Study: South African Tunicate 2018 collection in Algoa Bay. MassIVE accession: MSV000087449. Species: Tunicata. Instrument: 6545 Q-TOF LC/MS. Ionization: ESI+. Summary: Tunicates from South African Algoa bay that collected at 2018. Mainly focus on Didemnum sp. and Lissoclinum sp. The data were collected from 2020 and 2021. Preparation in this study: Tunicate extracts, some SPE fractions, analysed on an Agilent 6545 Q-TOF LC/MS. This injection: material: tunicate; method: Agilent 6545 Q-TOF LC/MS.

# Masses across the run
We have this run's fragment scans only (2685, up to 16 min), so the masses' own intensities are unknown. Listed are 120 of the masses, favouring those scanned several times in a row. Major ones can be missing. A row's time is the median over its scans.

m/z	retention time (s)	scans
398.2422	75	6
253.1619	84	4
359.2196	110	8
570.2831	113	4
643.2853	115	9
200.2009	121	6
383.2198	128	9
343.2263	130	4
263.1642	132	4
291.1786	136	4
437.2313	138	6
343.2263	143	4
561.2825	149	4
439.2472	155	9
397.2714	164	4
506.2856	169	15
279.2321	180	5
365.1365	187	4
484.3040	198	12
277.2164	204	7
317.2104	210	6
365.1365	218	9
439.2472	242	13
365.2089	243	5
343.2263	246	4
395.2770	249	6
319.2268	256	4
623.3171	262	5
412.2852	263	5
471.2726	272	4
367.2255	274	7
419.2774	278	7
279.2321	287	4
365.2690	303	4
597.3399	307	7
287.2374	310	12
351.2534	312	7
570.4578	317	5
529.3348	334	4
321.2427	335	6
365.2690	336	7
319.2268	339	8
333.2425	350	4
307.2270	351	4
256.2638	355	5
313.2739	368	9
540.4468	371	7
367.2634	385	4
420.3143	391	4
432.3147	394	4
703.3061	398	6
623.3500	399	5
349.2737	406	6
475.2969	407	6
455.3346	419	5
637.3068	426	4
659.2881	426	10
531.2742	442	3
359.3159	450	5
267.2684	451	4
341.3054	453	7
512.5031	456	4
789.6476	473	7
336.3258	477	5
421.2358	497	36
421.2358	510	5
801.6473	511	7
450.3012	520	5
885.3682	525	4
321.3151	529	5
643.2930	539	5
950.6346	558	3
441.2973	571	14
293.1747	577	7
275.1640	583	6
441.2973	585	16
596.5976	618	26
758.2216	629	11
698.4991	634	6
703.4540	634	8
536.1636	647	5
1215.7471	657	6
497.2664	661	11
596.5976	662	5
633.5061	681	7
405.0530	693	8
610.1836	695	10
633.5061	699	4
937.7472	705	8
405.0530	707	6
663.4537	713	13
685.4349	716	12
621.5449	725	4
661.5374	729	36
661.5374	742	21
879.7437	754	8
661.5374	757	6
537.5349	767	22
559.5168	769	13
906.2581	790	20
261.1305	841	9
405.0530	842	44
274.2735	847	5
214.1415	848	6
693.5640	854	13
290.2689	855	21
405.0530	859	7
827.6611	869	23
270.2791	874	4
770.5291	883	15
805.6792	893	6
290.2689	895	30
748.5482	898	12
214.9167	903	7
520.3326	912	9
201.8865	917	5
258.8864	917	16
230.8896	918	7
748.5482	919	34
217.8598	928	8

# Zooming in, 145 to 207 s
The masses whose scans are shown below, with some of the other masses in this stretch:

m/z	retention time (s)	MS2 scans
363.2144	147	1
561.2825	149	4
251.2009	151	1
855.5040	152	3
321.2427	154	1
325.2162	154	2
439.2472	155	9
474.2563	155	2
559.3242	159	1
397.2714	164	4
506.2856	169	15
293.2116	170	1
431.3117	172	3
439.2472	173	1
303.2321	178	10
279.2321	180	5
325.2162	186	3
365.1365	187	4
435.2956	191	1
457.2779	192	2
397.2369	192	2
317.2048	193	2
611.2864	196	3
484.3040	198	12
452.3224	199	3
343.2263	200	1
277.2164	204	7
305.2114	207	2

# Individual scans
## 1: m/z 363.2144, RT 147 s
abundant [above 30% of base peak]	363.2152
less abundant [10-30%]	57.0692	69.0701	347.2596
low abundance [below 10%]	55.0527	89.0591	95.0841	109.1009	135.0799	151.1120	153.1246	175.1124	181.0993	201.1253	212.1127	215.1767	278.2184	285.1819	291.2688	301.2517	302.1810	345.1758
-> Ion formula probably C19H32NaO5+. Estimated probability 0.83.
Peak assignments: 57.0692 C4H9+; 69.0701 C5H9+; 109.1009 C8H13+; 135.0799 C9H11O+; 151.1120 C10H15O+; 153.1246 C8H18NaO+; 175.1124 C12H15O+; 201.1253 C12H18NaO+; 285.1819 C17H26NaO2+ loss of C2H6O3; 363.2152 C19H32NaO5+ precursor

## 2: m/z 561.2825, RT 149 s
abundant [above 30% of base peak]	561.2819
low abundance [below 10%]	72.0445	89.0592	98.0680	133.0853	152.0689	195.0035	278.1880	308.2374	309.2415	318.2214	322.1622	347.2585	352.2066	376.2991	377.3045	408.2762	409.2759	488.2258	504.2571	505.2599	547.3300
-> Fragments with one fitting formula: 89.0592 C4H9O2+, 72.0445 C3H6NO+. Often a marker: 89.0592 (polyethylene glycol unit); isomers are possible.

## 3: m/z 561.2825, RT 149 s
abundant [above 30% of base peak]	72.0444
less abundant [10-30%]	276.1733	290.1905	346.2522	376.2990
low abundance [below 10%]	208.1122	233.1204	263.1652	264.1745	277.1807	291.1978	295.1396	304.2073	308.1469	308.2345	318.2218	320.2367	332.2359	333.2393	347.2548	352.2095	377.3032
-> Fragments with one fitting formula: 72.0444 C3H6NO+. Formula candidates: C30H42KN4O4+ 0.48.

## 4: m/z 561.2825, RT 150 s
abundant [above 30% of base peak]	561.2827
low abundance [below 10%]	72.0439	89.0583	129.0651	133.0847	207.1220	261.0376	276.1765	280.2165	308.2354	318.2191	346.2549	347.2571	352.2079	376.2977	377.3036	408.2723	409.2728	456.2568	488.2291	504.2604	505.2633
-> Fragments with one fitting formula: 129.0651 C5H9N2O2+, 72.0439 C3H6NO+.

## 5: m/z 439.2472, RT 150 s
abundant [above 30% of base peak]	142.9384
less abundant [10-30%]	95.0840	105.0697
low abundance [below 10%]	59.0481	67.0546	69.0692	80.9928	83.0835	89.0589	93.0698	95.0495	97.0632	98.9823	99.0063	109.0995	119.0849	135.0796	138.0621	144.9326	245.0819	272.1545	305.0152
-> Ion formula probably C27H35O5+. This scan alone may not settle the call. Much of the strong signal is not assigned to this ion.

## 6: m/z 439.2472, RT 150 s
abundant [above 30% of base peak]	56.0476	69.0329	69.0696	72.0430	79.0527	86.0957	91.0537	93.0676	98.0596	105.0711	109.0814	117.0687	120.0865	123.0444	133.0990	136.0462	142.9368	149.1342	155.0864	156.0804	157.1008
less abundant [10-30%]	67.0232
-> Fragments with one fitting formula: 157.1008 C12H13+, 156.0804 C11H10N+, 123.0444 C7H7O2+, 91.0537 C7H7+, 86.0957 C5H12N+, 69.0696 C5H9+. Often a marker: 91.0537 (benzyl or tropylium), 86.0957 (leucine or isoleucine immonium); isomers are possible.

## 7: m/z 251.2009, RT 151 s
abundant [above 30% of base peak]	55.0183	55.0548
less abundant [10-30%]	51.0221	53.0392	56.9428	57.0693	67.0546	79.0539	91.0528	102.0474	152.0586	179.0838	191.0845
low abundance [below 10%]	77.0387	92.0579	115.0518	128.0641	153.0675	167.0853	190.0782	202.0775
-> Ion formula probably C16H27O2+. Estimated probability 0.88.
Peak assignments: 51.0221 C4H3+; 53.0392 C4H5+; 55.0183 C3H3O+; 55.0548 C4H7+; 57.0693 C4H9+; 67.0546 C5H7+; 77.0387 C6H5+; 79.0539 C6H7+

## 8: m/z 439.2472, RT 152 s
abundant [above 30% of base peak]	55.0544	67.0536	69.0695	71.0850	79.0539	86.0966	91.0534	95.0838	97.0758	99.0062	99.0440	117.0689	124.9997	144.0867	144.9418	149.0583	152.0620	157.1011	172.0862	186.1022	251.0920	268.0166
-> Fragments with one fitting formula: 172.0862 C10H10N3+, 157.1011 C12H13+, 117.0689 C9H9+, 97.0758 C5H9N2+, 91.0534 C7H7+, 86.0966 C5H12N+, 79.0539 C6H7+, 71.0850 C5H11+, 69.0695 C5H9+, 67.0536 C5H7+, 55.0544 C4H7+. Often a marker: 91.0534 (benzyl or tropylium), 86.0966 (leucine or isoleucine immonium); isomers are possible.

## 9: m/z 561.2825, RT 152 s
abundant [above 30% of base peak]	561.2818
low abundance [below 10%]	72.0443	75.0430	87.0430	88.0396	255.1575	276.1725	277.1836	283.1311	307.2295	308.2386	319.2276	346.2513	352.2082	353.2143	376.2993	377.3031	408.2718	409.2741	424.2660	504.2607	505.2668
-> Fragments with one fitting formula: 88.0396 C3H6NO2+, 72.0443 C3H6NO+.

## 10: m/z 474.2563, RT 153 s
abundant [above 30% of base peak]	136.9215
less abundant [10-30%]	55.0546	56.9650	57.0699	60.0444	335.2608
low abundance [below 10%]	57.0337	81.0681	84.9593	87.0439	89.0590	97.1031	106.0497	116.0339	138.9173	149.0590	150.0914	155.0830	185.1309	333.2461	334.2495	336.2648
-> Fragments with one fitting formula: 116.0339 C4H6NO3+, 106.0497 C3H8NO3+, 89.0590 C4H9O2+, 60.0444 C2H6NO+, 57.0699 C4H9+, 55.0546 C4H7+.

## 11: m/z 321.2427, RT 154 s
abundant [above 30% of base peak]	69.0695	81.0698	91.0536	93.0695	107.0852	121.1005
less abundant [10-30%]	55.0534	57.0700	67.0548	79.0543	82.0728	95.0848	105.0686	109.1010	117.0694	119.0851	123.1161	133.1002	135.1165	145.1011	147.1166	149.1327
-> The ion is C20H33O3+. Estimated probability 1.00.
Peak assignments: 55.0534 C4H7+; 57.0700 C4H9+; 67.0548 C5H7+; 69.0695 C5H9+; 79.0543 C6H7+; 81.0698 C6H9+; 91.0536 C7H7+; 93.0695 C7H9+; 95.0848 C7H11+; 107.0852 C8H11+; 109.1010 C8H13+; 117.0694 C9H9+; 119.0851 C9H11+; 121.1005 C9H13+; 123.1161 C9H15+; 133.1002 C10H13+; 135.1165 C10H15+; 145.1011 C11H13+; 147.1166 C11H15+; 149.1327 C11H17+

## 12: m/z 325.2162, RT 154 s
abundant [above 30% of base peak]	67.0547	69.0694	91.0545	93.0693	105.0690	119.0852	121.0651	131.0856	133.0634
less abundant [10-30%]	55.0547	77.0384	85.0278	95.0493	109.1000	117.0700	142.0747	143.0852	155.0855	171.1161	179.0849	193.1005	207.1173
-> Likely formula C22H28O2 ([M+H]+, ion C22H29O2+). Estimated probability 0.83.
Ranked candidates for C22H28O2 [M+H]+: Etonogestrel, C#CC1(O)CCC2C3CCC4=CC(=O)CCC4C3C(=C)CC21CC: 6%; CCOC(=O)C=C(C)C=CC=C(C)C=Cc1c(C)ccc(C)c1C (in silico): 5%; COc1cc(C)c(C=CC(C)=CC=CC(C)=CC(C)=O)c(C)c1C: 4%; not listed: 85%
Peak assignments: 55.0547 C4H7+; 67.0547 C5H7+; 69.0694 C5H9+; 77.0384 C6H5+; 85.0278 C4H5O2+; 91.0545 C7H7+; 93.0693 C7H9+; 95.0493 C6H7O+; 105.0690 C8H9+; 117.0700 C9H9+; 119.0852 C9H11+; 121.0651 C8H9O+; 131.0856 C10H11+; 143.0852 C11H11+; 155.0855 C12H11+; 171.1161 C13H15+; 179.0849 C14H11+; 193.1005 C15H13+; 207.1173 C16H15+

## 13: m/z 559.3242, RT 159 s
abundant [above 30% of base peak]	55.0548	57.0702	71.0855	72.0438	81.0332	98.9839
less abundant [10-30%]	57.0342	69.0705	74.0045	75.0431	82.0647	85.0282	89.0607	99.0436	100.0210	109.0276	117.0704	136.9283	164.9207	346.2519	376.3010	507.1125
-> Fragments with one fitting formula: 117.0704 C9H9+, 85.0282 C4H5O2+, 82.0647 C5H8N+, 75.0431 C3H7O2+, 72.0438 C3H6NO+, 71.0855 C5H11+, 69.0705 C5H9+, 57.0702 C4H9+, 57.0342 C3H5O+, 55.0548 C4H7+.

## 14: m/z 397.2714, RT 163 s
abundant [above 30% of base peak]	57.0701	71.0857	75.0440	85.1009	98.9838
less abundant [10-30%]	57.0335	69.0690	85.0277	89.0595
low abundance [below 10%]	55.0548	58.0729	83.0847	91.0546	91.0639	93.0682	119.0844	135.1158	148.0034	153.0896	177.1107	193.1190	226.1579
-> A weak lead: LPA O-16:0, C19H41O6P, [M+H]+. Estimated probability 0.51.
Peak assignments: 55.0548 C4H7+; 57.0335 C3H5O+; 57.0701 C4H9+; 69.0690 C5H9+; 71.0857 C5H11+; 75.0440 C3H7O2+; 83.0847 C6H11+; 85.0277 C4H5O2+; 85.1009 C6H13+; 89.0595 C4H9O2+; 91.0546 C7H7+; 98.9838 H4O4P+; 135.1158 C10H15+

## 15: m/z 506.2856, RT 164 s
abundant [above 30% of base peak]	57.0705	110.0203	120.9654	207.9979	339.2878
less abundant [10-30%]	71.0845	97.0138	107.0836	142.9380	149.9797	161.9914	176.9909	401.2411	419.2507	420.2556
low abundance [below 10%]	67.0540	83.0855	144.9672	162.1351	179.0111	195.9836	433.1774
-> The ion is C22H46NNaO8P+. This scan alone may not settle the call. Estimated probability 0.98.
Peak assignments: 57.0705 C4H9+; 67.0540 C5H7+; 83.0855 C6H11+; 110.0203 C3H5NNaO2+; 207.9979 C3H8NNaO6P+; 401.2411 C19H39NaO5P+

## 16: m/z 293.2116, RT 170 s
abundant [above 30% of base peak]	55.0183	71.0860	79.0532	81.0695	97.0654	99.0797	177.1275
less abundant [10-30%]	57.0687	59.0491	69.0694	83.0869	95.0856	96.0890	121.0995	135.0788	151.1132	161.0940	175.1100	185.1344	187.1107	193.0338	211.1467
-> Fragments with one fitting formula: 97.0654 C6H9O+, 95.0856 C7H11+, 81.0695 C6H9+, 71.0860 C5H11+, 69.0694 C5H9+, 59.0491 C3H7O+, 55.0183 C3H3O+.

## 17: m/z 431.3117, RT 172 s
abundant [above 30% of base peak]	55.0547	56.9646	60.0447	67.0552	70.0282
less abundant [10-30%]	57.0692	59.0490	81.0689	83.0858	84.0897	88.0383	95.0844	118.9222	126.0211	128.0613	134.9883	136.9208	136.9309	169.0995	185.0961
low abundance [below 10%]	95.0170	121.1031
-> Ion formula probably C22H43N2O6+. This scan alone may not settle the call. Estimated probability 0.80.
Ranked candidates for C22H42N2O6 [M+H]+: N-3-hydroxy-13-methyl-hexadecanoyl glycyl-serine, CC(C)CCCCCCCCCCCC(O)CC(=O)NCC(=O)NC(CO)C(=O)O: 23%; CCCCCCCCCCCCCCC(O)CC(=O)NCC(=O)NC(CO)C(=O)O (in silico): 3%; CCCC(C)CCCCCCCCCC(O)CC(=O)NCC(=O)NC(CO)C(=O)O: 3%; not listed: 71%
Peak assignments: 55.0547 C4H7+; 57.0692 C4H9+; 59.0490 C3H7O+; 60.0447 C2H6NO+; 70.0282 C3H4NO+; 81.0689 C6H9+; 83.0858 C6H11+; 88.0383 C3H6NO2+; 128.0613 C10H8+•; 185.0961 C13H13O+

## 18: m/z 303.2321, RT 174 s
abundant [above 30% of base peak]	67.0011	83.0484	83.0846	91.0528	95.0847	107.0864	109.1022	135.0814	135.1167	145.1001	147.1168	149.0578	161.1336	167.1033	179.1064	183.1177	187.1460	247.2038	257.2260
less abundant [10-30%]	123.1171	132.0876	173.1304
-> The ion is C20H31O2+.

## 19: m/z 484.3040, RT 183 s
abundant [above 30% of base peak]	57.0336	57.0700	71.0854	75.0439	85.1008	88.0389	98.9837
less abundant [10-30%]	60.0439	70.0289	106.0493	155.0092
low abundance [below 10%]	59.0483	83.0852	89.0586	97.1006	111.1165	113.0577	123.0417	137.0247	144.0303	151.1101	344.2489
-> Likely the lipid LPS O-16:0 (C22H46NO8P, [M+H]+). Estimated probability 0.87.
Peak assignments: 57.0336 C3H5O+; 57.0700 C4H9+; 60.0439 C2H6NO+; 70.0289 C3H4NO+; 71.0854 C5H11+; 75.0439 C3H7O2+; 85.1008 C6H13+; 88.0389 C3H6NO2+; 97.1006 C7H13+; 98.9837 H4O4P+; 106.0493 C3H8NO3+; 111.1165 C8H15+

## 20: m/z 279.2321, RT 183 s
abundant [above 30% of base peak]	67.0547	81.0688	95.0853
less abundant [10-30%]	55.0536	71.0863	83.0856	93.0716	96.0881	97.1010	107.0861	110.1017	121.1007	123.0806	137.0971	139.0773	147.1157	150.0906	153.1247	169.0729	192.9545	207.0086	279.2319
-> The ion is C18H31O2+.

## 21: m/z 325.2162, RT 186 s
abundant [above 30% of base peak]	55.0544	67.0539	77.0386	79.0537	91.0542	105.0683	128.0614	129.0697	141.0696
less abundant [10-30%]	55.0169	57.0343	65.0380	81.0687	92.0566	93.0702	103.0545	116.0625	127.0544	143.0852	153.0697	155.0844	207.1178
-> Likely formula C22H28O2 ([M+H]+, ion C22H29O2+). Estimated probability 0.80.
Peak assignments: 55.0169 C3H3O+; 55.0544 C4H7+; 57.0343 C3H5O+; 65.0380 C5H5+; 67.0539 C5H7+; 77.0386 C6H5+; 79.0537 C6H7+; 91.0542 C7H7+; 93.0702 C7H9+; 103.0545 C8H7+; 116.0625 C9H8+•; 127.0544 C10H7+; 128.0614 C10H8+•; 129.0697 C10H9+; 141.0696 C11H9+; 143.0852 C11H11+; 153.0697 C12H9+; 207.1178 C16H15+

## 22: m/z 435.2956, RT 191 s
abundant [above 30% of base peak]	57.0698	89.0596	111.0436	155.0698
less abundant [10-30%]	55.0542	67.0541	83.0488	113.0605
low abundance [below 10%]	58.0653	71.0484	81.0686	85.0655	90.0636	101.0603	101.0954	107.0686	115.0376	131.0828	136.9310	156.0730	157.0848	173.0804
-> Likely formula C22H42O8 ([M+H]+, ion C22H43O8+). Estimated probability 0.94.
Ranked candidates for C22H42O8 [M+H]+: Bis[2-(2-butoxyethoxy)ethyl] hexandioate, CCCCOCCOCCOC(=O)CCCCC(=O)OCCOCCOCCCC: 17%; not listed: 83%
Peak assignments: 55.0542 C4H7+; 57.0698 C4H9+; 67.0541 C5H7+; 71.0484 C4H7O+; 83.0488 C5H7O+; 85.0655 C5H9O+; 89.0596 C4H9O2+; 101.0603 C5H9O2+; 101.0954 C6H13O+; 111.0436 C6H7O2+; 113.0605 C6H9O2+; 155.0698 C8H11O3+; 157.0848 C8H13O3+; 173.0804 C8H13O4+

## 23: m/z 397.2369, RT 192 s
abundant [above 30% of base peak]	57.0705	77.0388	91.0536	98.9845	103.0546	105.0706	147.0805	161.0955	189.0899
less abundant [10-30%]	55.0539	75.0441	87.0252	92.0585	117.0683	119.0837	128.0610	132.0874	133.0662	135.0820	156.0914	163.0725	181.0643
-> Ion formula probably C25H33O4+. Estimated probability 0.81.
Peak assignments: 55.0539 C4H7+; 57.0705 C4H9+; 75.0441 C3H7O2+; 77.0388 C6H5+; 91.0536 C7H7+; 103.0546 C8H7+; 105.0706 C8H9+; 128.0610 C10H8+•; 147.0805 C10H11O+; 161.0955 C11H13O+; 181.0643 C13H9O+; 189.0899 C12H13O2+

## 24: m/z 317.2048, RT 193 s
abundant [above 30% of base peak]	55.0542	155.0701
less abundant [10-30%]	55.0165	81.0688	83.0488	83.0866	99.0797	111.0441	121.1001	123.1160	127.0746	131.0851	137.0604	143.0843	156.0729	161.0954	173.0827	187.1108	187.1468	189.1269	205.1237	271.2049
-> Fragments with one fitting formula: 131.0851 C10H11+, 123.1160 C9H15+, 111.0441 C6H7O2+, 55.0542 C4H7+.

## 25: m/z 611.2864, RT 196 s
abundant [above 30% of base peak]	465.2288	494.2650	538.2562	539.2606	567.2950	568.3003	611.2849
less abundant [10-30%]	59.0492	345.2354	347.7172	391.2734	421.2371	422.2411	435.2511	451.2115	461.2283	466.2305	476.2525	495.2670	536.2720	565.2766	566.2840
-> Likely formula C35H38N4O6 ([M+H]+, ion C35H39N4O6+). Estimated probability 0.90.
Peak assignments: 59.0492 C3H7O+; 461.2283 C27H31N3O4+•; 465.2288 C29H29N4O2+; 476.2525 C28H34N3O4+; 538.2562 C34H36NO5+ loss of CH3N3O; 567.2950 C34H39N4O4+ loss of CO2; 611.2849 C35H39N4O6+ precursor

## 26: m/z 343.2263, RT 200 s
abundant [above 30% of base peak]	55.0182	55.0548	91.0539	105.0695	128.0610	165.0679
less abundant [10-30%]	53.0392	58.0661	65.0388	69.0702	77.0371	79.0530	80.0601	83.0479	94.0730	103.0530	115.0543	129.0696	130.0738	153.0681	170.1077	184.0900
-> The ion is C22H31O3+. This scan alone may not settle the call. Estimated probability 0.94.
Ranked candidates for C22H30O3 [M+H]+: siccanin, Cc1cc(O)c2c(c1)OC1(C)CCC3C(C)(C)CCCC34COC2C14: 37%; not listed: 63%
Peak assignments: 53.0392 C4H5+; 55.0182 C3H3O+; 55.0548 C4H7+; 65.0388 C5H5+; 69.0702 C5H9+; 91.0539 C7H7+; 105.0695 C8H9+; 115.0543 C9H7+; 128.0610 C10H8+•; 129.0696 C10H9+

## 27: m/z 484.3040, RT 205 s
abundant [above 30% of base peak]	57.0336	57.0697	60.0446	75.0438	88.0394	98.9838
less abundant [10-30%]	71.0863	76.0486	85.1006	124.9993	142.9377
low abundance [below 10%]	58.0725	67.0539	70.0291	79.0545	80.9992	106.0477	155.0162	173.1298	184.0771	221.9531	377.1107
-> Likely the lipid LPS O-16:0 (C22H46NO8P, [M+H]+). Estimated probability 0.84.
Peak assignments: 57.0336 C3H5O+; 57.0697 C4H9+; 60.0446 C2H6NO+; 67.0539 C5H7+; 70.0291 C3H4NO+; 71.0863 C5H11+; 75.0438 C3H7O2+; 79.0545 C6H7+; 85.1006 C6H13+; 88.0394 C3H6NO2+; 98.9838 H4O4P+; 124.9993 C2H6O4P+

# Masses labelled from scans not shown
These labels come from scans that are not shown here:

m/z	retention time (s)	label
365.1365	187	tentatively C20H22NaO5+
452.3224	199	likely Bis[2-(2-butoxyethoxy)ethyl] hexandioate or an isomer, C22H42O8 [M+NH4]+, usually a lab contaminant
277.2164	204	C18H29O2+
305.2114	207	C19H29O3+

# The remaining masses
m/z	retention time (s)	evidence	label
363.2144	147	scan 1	tentatively C19H32NaO5+
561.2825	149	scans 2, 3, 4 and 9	unknown
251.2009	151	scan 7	tentatively C16H27O2+
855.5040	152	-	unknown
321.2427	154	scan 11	C20H33O3+
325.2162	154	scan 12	probably C22H28O2 [M+H]+
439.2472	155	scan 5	tentatively C27H35O5+ (the spectrum may be mixed)
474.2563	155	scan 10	unknown
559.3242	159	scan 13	unknown
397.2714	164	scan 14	tentatively LPA O-16:0, C19H41O6P [M+H]+
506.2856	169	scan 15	probably C22H46NNaO8P+
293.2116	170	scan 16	unknown
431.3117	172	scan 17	tentatively C22H43N2O6+
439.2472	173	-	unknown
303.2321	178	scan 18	probably C20H31O2+
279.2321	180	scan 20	probably C18H31O2+
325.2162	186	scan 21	probably C22H28O2 [M+H]+
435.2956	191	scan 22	probably C22H42O8 [M+H]+
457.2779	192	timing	probably [M+Na]+ of the molecule that gives 435.2956 (C22H42O8)
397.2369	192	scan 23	tentatively C25H33O4+
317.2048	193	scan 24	unknown
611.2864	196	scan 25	probably C35H38N4O6 [M+H]+
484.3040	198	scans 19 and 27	likely LPS O-16:0, C22H46NO8P [M+H]+
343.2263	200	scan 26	probably C22H31O3+

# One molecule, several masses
- At 191 s, 2 masses probably come from one molecule, C22H42O8: 435.2956 [M+H]+ and 457.2779 [M+Na]+.